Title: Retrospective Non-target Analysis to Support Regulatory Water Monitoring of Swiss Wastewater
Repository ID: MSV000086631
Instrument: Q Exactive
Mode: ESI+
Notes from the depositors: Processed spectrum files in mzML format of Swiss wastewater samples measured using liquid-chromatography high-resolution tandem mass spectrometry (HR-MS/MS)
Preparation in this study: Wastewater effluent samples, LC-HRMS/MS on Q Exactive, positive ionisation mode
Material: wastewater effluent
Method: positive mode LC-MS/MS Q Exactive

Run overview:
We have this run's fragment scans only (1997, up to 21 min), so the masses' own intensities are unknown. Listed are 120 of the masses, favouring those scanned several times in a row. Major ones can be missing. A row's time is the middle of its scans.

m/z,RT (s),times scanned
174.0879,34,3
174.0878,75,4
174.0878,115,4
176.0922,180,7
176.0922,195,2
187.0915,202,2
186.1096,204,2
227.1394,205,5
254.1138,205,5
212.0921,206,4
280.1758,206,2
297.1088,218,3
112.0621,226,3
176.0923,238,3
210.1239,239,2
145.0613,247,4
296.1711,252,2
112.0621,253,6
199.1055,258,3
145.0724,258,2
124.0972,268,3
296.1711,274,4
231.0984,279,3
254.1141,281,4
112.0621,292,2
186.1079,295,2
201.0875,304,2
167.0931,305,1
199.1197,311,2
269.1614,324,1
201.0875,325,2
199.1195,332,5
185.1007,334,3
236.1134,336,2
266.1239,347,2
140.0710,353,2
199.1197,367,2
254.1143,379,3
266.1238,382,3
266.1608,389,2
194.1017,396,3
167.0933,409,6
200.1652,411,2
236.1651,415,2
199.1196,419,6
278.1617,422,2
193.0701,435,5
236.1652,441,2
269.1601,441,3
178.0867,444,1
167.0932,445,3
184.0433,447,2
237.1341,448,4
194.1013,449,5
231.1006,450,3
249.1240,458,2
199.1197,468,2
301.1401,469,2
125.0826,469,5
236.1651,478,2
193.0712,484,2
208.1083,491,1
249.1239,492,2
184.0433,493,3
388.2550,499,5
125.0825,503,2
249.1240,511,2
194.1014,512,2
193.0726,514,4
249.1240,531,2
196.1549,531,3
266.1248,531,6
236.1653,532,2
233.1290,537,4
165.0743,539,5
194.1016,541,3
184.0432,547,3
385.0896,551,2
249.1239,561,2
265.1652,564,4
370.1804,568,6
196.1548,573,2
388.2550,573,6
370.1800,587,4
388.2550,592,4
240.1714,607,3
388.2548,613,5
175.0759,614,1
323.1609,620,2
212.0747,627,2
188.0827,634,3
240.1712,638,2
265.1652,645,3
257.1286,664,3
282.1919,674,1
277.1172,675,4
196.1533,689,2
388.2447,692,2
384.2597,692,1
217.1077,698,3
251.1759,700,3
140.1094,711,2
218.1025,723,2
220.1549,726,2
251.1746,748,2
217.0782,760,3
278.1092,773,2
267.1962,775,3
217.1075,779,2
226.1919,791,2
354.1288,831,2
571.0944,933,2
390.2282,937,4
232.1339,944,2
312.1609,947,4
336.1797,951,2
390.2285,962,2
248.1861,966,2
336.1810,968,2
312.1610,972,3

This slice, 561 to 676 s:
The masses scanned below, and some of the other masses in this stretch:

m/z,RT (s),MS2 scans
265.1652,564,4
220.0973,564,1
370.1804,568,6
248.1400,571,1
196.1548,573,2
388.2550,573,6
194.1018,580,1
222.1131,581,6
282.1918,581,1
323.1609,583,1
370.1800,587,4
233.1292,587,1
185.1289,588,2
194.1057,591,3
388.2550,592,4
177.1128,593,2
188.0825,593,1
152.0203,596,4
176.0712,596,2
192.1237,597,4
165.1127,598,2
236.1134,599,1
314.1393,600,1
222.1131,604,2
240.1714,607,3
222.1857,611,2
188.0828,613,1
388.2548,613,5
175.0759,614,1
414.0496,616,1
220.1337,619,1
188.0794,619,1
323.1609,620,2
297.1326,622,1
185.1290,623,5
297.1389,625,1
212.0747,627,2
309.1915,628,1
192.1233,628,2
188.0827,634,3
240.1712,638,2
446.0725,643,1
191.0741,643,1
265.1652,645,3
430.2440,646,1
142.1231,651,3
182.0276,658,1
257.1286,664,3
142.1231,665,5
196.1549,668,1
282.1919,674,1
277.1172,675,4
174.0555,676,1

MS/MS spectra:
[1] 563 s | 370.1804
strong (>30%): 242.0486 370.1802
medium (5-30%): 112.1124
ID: [M+H]+, C17H27N3O4S, CCS(=O)(=O)c1cc(C(=O)NCC2CCCN2CC)c(OC)cc1N, Amisulpride [level 2].
Peaks: 370.1802: precursor | 242.0486: C10H12NO4S+ | 112.1124: C7H14N+

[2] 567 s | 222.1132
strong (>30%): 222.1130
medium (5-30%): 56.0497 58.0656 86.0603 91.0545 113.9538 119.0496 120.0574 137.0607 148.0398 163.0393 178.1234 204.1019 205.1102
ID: Ion formula C12H16NO3+; adduct and structure open.
Peaks: 222.1130: precursor | 205.1102: C12H15NO2+• | 204.1019: C12H14NO2+ | 178.1234: C11H16NO+ | 163.0393: C9H7O3+ | 148.0398: C8H6NO2+ | 137.0607: C8H9O2+ | 120.0574: C8H8O+• | 119.0496: C8H7O+ | 91.0545: C7H7+ | 86.0603: C4H8NO+ | 58.0656: C3H8N+ | 56.0497: C3H6N+

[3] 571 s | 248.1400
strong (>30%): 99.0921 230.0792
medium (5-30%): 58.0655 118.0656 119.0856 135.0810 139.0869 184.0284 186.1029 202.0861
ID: By mass alone: 139.0869 C7H11N2O+, 135.0810 C9H11O+, 119.0856 C9H11+, 118.0656 C8H8N+, 99.0921 C5H11N2+, 58.0655 C3H8N+. No formula scored well. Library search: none.

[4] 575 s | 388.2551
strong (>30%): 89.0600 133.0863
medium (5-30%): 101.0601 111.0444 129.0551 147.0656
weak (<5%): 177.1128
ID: Likely Octaethylene glycol, OCCOCCOCCOCCOCCOCCOCCOCCO or a close isomer (C16H34O9, [M+NH4]+). Likely class: Organooxygen compounds.
Peaks: 177.1128: C8H17O4+ | 147.0656: C6H11O4+ | 133.0863: C6H13O3+ | 129.0551: C6H9O3+ | 111.0444: C6H7O2+ | 101.0601: C5H9O2+ | 89.0600: C4H9O2+
Structure candidates for C16H34O9 [M+NH4]+, most likely first: 44% Octaethylene glycol, OCCOCCOCCOCCOCCOCCOCCOCCO | 56% none of these

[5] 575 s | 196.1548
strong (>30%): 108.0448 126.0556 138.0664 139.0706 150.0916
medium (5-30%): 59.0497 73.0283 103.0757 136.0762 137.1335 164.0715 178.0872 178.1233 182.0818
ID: Ion formula C8H22NO4+; adduct and structure open. This scan alone may not settle the call.

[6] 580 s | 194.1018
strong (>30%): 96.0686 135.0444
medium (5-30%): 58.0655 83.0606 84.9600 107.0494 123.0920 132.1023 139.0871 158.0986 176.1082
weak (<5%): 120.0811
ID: By mass alone: 132.1023 C6H14NO2+, 83.0606 C4H7N2+, 58.0655 C3H8N+. No formula scored well. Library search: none.

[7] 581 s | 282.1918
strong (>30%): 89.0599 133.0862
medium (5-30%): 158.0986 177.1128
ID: [M+NH4]+ of C12H24O6, probably 18-Crown-6, C1COCCOCCOCCOCCOCCO1.
Peaks: 177.1128: C8H17O4+ | 133.0862: C6H13O3+ | 89.0599: C4H9O2+
Structure candidates for C12H24O6 [M+NH4]+, most likely first: 79% 18-Crown-6, C1COCCOCCOCCOCCOCCO1 | 21% none of these

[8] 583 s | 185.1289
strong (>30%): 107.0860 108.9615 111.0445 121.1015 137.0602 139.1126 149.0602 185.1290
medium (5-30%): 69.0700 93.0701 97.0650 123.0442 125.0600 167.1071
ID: Best ion formula, uncertain: C9H17N2O2+. This scan alone may not settle the call.
Peaks: 185.1290: precursor | 125.0600: C7H9O2+ | 111.0445: C6H7O2+ | 107.0860: C8H11+ | 97.0650: C6H9O+ | 93.0701: C7H9+ | 69.0700: C5H9+

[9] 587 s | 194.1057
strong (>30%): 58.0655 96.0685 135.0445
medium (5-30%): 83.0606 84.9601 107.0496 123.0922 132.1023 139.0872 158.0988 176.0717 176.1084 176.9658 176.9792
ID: By mass alone: 139.0872 C7H11N2O+, 123.0922 C7H11N2+, 83.0606 C4H7N2+, 58.0655 C3H8N+. No formula scored well. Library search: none.

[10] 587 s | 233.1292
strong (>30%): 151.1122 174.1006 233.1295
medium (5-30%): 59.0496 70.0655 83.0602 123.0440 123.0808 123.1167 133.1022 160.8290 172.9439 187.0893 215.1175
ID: Best ion formula, uncertain: C13H17N2O2+. This scan alone may not settle the call.
Peaks: 233.1295: precursor | 151.1122: C10H15O+ | 133.1022: C10H13+ | 123.1167: C9H15+ | 123.0808: C8H11O+ | 123.0440: C7H7O2+ | 83.0602: C4H7N2+ | 70.0655: C4H8N+ | 59.0496: C3H7O+

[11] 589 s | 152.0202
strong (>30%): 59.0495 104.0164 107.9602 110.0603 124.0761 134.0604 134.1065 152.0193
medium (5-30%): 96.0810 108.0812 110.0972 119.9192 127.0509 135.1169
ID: Losses from the precursor: CH4S to 104.0164. No formula scored well. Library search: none.

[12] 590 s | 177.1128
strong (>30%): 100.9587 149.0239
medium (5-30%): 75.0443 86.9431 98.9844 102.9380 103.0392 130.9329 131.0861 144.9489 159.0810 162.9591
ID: Best ion formula, uncertain: C8H17O4+. This spectrum alone may not be enough to confirm it. Some main peaks are unassigned, so the spectrum may be mixed.

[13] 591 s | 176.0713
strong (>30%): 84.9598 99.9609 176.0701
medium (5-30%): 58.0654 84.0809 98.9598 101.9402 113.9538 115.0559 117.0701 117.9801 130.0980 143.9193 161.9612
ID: Best ion formula, uncertain: C10H10NO2+. This spectrum alone may not be enough to confirm it.

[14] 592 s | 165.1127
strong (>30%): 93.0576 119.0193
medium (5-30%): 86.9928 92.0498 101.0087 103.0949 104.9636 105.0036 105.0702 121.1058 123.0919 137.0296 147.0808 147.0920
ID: By mass alone: 123.0919 C7H11N2+, 92.0498 C6H6N+. No formula scored well. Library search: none.

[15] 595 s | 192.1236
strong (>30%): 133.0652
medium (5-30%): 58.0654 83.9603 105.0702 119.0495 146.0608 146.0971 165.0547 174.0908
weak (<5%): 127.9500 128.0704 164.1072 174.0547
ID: Best ion formula, uncertain: C8H18NO4+. This spectrum alone may not be enough to confirm it.

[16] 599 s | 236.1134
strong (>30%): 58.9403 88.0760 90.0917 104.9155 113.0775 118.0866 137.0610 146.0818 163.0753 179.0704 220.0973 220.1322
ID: Best ion formula, uncertain: C9H18NO6+. Some main peaks are unassigned, so the spectrum may be mixed.

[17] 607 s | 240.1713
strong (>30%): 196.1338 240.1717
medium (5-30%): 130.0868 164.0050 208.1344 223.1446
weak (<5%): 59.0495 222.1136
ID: Ion formula C12H22N3O2+; adduct and structure open.
Peaks: 240.1717: precursor | 223.1446: C12H19N2O2+ | 196.1338: C11H18NO2+ | 130.0868: C6H12NO2+ | 59.0495: C3H7O+

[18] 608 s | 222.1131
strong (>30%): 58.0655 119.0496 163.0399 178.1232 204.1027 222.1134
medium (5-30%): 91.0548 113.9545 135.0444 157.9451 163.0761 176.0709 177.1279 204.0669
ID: Ion formula C12H16NO3+; adduct and structure open.
Peaks: 222.1134: precursor | 204.1027: C12H14NO2+ | 178.1232: C11H16NO+ | 176.0709: C10H10NO2+ | 163.0761: C10H11O2+ | 163.0399: C9H7O3+ | 135.0444: C8H7O2+ | 119.0496: C8H7O+ | 91.0548: C7H7+ | 58.0655: C3H8N+

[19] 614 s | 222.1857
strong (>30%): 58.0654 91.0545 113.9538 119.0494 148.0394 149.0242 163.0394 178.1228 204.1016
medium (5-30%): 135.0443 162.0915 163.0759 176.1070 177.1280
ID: C14H24NO+; most likely C14H23NO as [M+H]+. No structure assigned.

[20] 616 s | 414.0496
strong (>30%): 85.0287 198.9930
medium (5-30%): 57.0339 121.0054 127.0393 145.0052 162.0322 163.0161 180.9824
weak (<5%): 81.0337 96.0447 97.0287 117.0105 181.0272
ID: Level 3: C12H19Cl3O8 | [M+NH4]+ | Sucralose or isomer | OCC1OC(OC2(CCl)OC(CCl)C(O)C2O)C(O)C(O)C1Cl.
Peaks: 198.9930: C6H9Cl2O3+ | 180.9824: C6H7Cl2O2+ | 163.0161: C6H8ClO3+ | 162.0322: C6H9ClNO2+ | 145.0052: C6H6ClO2+ | 127.0393: C6H7O3+ | 121.0054: C4H6ClO2+ | 85.0287: C4H5O2+

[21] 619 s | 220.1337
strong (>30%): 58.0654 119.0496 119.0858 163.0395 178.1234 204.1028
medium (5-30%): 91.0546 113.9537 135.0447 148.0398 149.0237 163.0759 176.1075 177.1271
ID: Ion formula C13H18NO2+; adduct and structure open.
Peaks: 204.1028: C12H14NO2+ | 178.1234: C11H16NO+ | 177.1271: C12H17O+ | 176.1075: C11H14NO+ | 163.0759: C10H11O2+ | 148.0398: C8H6NO2+ | 135.0447: C8H7O2+ | 119.0858: C9H11+ | 119.0496: C8H7O+ | 91.0546: C7H7+ | 58.0654: C3H8N+

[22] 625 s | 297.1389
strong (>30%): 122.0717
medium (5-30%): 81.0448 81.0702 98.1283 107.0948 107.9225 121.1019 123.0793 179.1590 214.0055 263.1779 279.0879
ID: By mass alone: 122.0717 C6H8N3+, 121.1019 C9H13+, 81.0702 C6H9+, 81.0448 C4H5N2+. Ranked ion formulas (unconfirmed): C13H21N4O2S+ 0.38. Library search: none.

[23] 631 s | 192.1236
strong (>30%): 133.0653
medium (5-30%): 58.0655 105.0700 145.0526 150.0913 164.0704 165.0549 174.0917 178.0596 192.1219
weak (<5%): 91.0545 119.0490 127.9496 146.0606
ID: Best ion formula, uncertain: C8H18NO4+. This spectrum alone may not be enough to confirm it.

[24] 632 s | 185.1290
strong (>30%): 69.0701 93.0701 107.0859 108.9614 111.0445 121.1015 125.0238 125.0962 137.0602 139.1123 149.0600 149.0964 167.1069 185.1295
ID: Best ion formula, uncertain: C9H17N2O2+. This spectrum alone may not be enough to confirm it.

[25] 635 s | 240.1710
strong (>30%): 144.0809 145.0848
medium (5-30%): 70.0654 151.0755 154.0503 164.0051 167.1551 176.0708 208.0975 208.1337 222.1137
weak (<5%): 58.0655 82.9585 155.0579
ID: By mass alone: 167.1551 C10H19N2+, 70.0654 C4H8N+. Ranked ion formulas (unconfirmed): C12H22N3O2+ 0.41. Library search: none.

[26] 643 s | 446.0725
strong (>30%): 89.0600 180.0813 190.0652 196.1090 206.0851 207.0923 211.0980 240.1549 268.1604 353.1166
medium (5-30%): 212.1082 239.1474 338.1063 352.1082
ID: By mass alone: 89.0600 C4H9O2+. No formula scored well. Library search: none.

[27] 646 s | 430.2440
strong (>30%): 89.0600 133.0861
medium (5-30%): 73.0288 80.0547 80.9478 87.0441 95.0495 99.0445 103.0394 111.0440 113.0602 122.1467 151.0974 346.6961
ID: By mass alone: 151.0974 C6H15O4+, 133.0861 C6H13O3+, 113.0602 C6H9O2+, 111.0440 C6H7O2+, 103.0394 C4H7O3+, 99.0445 C5H7O2+, 95.0495 C6H7O+, 89.0600 C4H9O2+, 87.0441 C4H7O2+, 73.0288 C3H5O2+. Ranked ion formulas (unconfirmed): C21H36NO8+ 0.39. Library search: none.

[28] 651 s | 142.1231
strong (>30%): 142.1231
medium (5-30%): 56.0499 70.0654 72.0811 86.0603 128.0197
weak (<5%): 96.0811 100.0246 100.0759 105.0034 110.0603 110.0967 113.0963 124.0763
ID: Ion formula C8H16NO+; adduct and structure open.
Peaks: 142.1231: precursor | 113.0963: C7H13O+ | 110.0967: C7H12N+ | 100.0759: C5H10NO+ | 96.0811: C6H10N+ | 86.0603: C4H8NO+ | 72.0811: C4H10N+ | 70.0654: C4H8N+ | 56.0499: C3H6N+

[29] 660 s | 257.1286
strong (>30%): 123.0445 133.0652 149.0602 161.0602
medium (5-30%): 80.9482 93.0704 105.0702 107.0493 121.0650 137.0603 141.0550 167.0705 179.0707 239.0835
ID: Ion formula C15H17N2O2+; adduct and structure open.
Peaks: 161.0602: C10H9O2+ | 149.0602: C9H9O2+ | 137.0603: C8H9O2+ | 133.0652: C9H9O+ | 123.0445: C7H7O2+ | 121.0650: C8H9O+ | 107.0493: C7H7O+ | 105.0702: C8H9+ | 93.0704: C7H9+

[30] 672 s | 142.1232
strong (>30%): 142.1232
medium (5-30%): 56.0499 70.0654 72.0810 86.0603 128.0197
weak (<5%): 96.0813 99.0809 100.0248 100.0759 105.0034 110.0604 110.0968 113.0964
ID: Ion formula C8H16NO+; adduct and structure open.
Peaks: 142.1232: precursor | 113.0964: C7H13O+ | 110.0968: C7H12N+ | 100.0759: C5H10NO+ | 99.0809: C6H11O+ | 96.0813: C6H10N+ | 86.0603: C4H8NO+ | 72.0810: C4H10N+ | 70.0654: C4H8N+ | 56.0499: C3H6N+

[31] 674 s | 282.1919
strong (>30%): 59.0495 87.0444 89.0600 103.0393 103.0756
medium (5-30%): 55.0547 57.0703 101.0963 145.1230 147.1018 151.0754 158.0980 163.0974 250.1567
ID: C12H28NO6+; most likely C12H24O6 as [M+NH4]+. No structure assigned. Likely class: Carboxylic acids and derivatives.
Peaks: 163.0974: C7H15O4+ | 151.0754: C9H11O2+ | 147.1018: C7H15O3+ | 145.1230: C8H17O2+ | 103.0756: C5H11O2+ | 103.0393: C4H7O3+ | 101.0963: C6H13O+ | 89.0600: C4H9O2+ | 87.0444: C4H7O2+ | 59.0495: C3H7O+ | 57.0703: C4H9+ | 55.0547: C4H7+
Structure candidates for C12H24O6 [M+NH4]+, most likely first: 10% 2-[2-[2-(2-butoxyethoxy)ethoxy]ethoxy]acetic acid, CCCCOCCOCCOCCOCC(=O)O | 90% none of these

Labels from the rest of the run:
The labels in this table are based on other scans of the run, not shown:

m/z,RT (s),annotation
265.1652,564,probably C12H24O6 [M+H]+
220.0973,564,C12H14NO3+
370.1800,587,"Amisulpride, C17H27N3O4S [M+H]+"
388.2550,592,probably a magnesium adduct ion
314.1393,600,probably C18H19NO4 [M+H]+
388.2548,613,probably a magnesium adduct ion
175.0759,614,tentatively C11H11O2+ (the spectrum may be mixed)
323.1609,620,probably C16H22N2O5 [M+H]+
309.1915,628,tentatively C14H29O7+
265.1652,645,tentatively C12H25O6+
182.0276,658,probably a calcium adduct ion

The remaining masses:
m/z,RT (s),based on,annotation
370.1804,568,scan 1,"putatively Amisulpride, C17H27N3O4S [M+H]+"
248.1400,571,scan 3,not assigned
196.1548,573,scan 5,probably C8H22NO4+
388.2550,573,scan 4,"likely Octaethylene glycol or an isomer, C16H34O9 [M+NH4]+, usually a lab contaminant"
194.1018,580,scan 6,not assigned
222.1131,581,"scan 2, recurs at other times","C12H16NO3+ (perhaps background, or a peak's tail)"
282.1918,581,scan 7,"likely 18-Crown-6, C12H24O6 [M+NH4]+, usually a lab contaminant"
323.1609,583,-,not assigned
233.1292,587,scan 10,tentatively C13H17N2O2+
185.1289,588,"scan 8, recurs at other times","tentatively C9H17N2O2+ (perhaps background, or a peak's tail)"
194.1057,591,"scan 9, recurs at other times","not assigned (perhaps background, or a peak's tail)"
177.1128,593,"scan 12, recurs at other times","tentatively C8H17O4+ (the spectrum may be mixed) (perhaps background, or a peak's tail)"
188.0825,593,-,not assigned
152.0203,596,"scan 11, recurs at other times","not assigned (perhaps background, or a peak's tail)"
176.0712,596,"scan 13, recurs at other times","tentatively C10H10NO2+ (perhaps background, or a peak's tail)"
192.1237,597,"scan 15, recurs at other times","tentatively C8H18NO4+ (perhaps background, or a peak's tail)"
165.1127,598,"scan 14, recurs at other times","not assigned (perhaps background, or a peak's tail)"
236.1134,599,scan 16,tentatively C9H18NO6+ (the spectrum may be mixed)
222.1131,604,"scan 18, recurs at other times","C12H16NO3+ (perhaps background, or a peak's tail)"
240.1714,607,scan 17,C12H22N3O2+
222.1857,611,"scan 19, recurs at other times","probably C14H23NO [M+H]+ (perhaps background, or a peak's tail)"
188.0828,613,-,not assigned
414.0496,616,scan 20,"tentatively Sucralose or an isomer, C12H19Cl3O8 [M+NH4]+"
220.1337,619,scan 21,C13H18NO2+
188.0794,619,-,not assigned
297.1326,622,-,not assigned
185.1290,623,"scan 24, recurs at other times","tentatively C9H17N2O2+ (perhaps background, or a peak's tail)"
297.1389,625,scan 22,not assigned
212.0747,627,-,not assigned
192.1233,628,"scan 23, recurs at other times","tentatively C8H18NO4+ (perhaps background, or a peak's tail)"
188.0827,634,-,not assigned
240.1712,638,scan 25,not assigned
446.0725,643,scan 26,not assigned
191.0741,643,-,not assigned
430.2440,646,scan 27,not assigned
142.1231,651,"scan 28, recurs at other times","C8H16NO+ (perhaps background, or a peak's tail)"
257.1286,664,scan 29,C15H17N2O2+
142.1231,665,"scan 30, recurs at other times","C8H16NO+ (perhaps background, or a peak's tail)"
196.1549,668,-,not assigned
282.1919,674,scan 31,probably C12H24O6 [M+NH4]+
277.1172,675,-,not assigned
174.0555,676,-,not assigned